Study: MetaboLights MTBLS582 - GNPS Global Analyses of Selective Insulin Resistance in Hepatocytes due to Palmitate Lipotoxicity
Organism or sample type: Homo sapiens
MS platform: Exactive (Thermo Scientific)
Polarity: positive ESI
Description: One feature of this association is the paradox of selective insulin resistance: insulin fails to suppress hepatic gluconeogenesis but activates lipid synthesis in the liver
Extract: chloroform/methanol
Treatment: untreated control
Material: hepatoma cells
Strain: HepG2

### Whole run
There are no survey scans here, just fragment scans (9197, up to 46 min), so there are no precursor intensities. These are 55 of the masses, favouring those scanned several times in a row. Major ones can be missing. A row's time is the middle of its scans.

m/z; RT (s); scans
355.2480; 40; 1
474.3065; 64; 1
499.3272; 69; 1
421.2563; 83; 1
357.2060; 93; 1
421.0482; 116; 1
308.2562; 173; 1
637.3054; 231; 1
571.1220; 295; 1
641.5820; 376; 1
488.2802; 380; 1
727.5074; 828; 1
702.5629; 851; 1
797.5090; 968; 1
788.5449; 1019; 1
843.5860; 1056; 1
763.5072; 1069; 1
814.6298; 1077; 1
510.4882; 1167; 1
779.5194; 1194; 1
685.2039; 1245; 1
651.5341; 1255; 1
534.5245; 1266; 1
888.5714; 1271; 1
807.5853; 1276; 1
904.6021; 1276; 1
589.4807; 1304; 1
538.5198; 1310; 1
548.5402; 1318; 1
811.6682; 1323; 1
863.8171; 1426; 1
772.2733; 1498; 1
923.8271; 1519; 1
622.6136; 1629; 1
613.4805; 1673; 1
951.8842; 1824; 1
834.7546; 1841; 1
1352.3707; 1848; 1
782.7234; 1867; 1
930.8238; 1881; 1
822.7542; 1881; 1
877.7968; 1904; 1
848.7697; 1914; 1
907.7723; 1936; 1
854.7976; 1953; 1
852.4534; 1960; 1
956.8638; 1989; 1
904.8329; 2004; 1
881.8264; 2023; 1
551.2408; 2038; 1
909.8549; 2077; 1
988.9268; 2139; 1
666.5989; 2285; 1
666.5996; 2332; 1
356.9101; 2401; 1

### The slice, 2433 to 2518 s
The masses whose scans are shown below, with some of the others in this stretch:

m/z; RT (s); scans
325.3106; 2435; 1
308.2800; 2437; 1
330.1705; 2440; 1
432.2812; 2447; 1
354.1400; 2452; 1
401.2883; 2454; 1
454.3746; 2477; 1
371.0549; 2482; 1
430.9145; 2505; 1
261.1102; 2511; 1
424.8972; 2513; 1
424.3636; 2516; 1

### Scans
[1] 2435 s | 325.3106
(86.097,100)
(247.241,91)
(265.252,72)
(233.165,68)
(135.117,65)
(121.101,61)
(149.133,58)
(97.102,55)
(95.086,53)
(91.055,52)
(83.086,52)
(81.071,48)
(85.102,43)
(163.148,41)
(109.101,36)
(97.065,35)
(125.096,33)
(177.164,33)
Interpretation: Small ions: 121.101 C9H13+, 109.101 C8H13+, 97.102 C7H13+, 97.065 C6H9O+, 95.086 C7H11+, 91.055 C7H7+, 86.097 C5H12N+, 85.102 C6H13+, 83.086 C6H11+, 81.071 C6H9+. Possible markers: 91.055 (benzyl or tropylium), 86.097 (leucine or isoleucine immonium). No confident formula. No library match.

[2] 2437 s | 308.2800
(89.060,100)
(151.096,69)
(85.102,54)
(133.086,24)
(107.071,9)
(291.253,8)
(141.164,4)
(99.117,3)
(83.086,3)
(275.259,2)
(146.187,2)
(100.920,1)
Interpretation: Tentatively 2-[2-(2-decoxyethoxy)ethoxy]ethanol, CCCCCCCCCCOCCOCCOCCO or a related isomer (C16H34O4, [M+NH4]+).
Chance of each structure for C16H34O4 [M+NH4]+:
  2-[2-(2-decoxyethoxy)ethoxy]ethanol, CCCCCCCCCCOCCOCCOCCO: 0.34
  2-[2-[2-(8-methylnonoxy)ethoxy]ethoxy]ethanol, CC(C)CCCCCCCOCCOCCOCCO: 0.11
  not listed: 0.55
Annotated peaks:
  85.102: C6H13+
  107.071: C4H11O3+
  151.096: C6H15O4+
  291.253: C16H35O4+

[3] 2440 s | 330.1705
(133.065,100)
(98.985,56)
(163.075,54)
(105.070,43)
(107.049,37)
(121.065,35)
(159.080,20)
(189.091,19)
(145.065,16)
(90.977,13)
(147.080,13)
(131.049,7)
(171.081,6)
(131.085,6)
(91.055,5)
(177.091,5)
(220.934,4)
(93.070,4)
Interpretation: Tentatively c1cc(OCC2CO2)ccc1Cc1ccc(OCC2CO2)cc1 or a related isomer (C19H20O4, [M+NH4]+).
Chance of each structure for C19H20O4 [M+NH4]+:
  c1cc(OCC2CO2)ccc1Cc1ccc(OCC2CO2)cc1: 0.18
  c1ccc(OCC2CO2)c(Cc2ccccc2OCC2CO2)c1: 0.12
  c1ccc(OCC2CO2)c(Cc2ccc(OCC3CO3)cc2)c1: 0.07
  not listed: 0.63
Annotated peaks:
  91.055: C7H7+
  105.070: C8H9+
  107.049: C7H7O+
  121.065: C8H9O+
  131.049: C9H7O+
  131.085: C10H11+
  133.065: C9H9O+
  145.065: C10H9O+
  147.080: C10H11O+
  159.080: C11H11O+
  163.075: C10H11O2+
  171.081: C12H11O+
  177.091: C11H13O2+
  189.091: C12H13O2+

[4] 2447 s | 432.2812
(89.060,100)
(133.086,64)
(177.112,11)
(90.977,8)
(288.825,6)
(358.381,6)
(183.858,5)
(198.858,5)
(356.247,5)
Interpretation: [M+NH4]+ of C18H38O10; best candidate, uncertain: Nonaethylene glycol, OCCOCCOCCOCCOCCOCCOCCOCCOCCO.
Chance of each structure for C18H38O10 [M+NH4]+:
  Nonaethylene glycol, OCCOCCOCCOCCOCCOCCOCCOCCOCCO: 0.53
  not listed: 0.47
Annotated peaks:
  89.060: C4H9O2+
  133.086: C6H13O3+

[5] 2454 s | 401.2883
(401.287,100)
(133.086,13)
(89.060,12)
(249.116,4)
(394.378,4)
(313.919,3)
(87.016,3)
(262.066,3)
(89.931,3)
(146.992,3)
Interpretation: Tentatively 2-[2-[2-[2-(2-decoxyethoxy)ethoxy]ethoxy]ethoxy]ethanol, CCCCCCCCCCOCCOCCOCCOCCOCCO or a related isomer (C20H42O6, [M+Na]+). This ion alone may not settle the call.
Annotated peaks:
  89.060: C4H9O2+
  133.086: C6H13O3+
  401.287: C20H42NaO6+ precursor

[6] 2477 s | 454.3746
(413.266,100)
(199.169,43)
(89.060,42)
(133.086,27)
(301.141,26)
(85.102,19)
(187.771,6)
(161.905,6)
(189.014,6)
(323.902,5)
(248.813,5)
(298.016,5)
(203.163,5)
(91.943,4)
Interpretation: Small ions: 89.060 C4H9O2+, 85.102 C6H13+. Possible markers: 89.060 (polyethylene glycol unit). No confident formula. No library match.

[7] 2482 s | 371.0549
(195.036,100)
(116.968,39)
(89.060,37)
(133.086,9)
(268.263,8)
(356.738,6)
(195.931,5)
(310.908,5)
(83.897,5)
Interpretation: Likely metal adduct ion. This scan alone may not settle the call.

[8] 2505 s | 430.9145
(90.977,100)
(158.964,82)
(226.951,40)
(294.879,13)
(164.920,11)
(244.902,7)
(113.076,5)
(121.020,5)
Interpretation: Likely salt cluster ion.

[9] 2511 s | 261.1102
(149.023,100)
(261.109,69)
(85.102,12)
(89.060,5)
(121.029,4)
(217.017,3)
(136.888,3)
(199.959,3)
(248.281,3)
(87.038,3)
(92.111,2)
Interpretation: Small ions: 89.060 C4H9O2+, 85.102 C6H13+. No confident formula. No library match.

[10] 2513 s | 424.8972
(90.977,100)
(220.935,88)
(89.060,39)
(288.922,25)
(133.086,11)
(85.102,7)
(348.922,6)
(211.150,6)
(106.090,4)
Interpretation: Small ions: 89.060 C4H9O2+, 85.102 C6H13+. Possible markers: 89.060 (polyethylene glycol unit). No confident formula. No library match.

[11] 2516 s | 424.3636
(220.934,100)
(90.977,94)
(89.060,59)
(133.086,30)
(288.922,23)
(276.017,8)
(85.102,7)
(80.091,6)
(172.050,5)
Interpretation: Ion formula probably C22H50NO6+. Some main peaks are unassigned, so the spectrum may be mixed.

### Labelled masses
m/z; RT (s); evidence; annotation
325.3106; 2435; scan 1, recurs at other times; no label (perhaps background, or a peak's tail)
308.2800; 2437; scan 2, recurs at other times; tentatively 2-[2-(2-decoxyethoxy)ethoxy]ethanol or an isomer, C16H34O4 [M+NH4]+, usually a lab contaminant (perhaps background, or a peak's tail)
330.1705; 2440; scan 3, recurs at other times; tentatively c1cc(OCC2CO2)ccc1Cc1ccc(OCC2CO2)cc1 or an isomer, C19H20O4 [M+NH4]+, usually a lab contaminant (perhaps background, or a peak's tail)
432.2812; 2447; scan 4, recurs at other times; tentatively Nonaethylene glycol, C18H38O10 [M+NH4]+, usually a lab contaminant (perhaps background, or a peak's tail)
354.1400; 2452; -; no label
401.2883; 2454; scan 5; tentatively 2-[2-[2-[2-(2-decoxyethoxy)ethoxy]ethoxy]ethoxy]ethanol or an isomer, C20H42O6 [M+Na]+, usually a lab contaminant
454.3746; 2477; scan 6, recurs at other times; no label (perhaps background, or a peak's tail)
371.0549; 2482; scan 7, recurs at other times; probably a metal adduct ion (perhaps background, or a peak's tail)
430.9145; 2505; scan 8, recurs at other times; probably a salt cluster ion (perhaps background, or a peak's tail)
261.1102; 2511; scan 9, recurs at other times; no label (perhaps background, or a peak's tail)
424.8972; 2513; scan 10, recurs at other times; no label (perhaps background, or a peak's tail)
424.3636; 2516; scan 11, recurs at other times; tentatively C22H50NO6+ (the spectrum may be mixed) (perhaps background, or a peak's tail)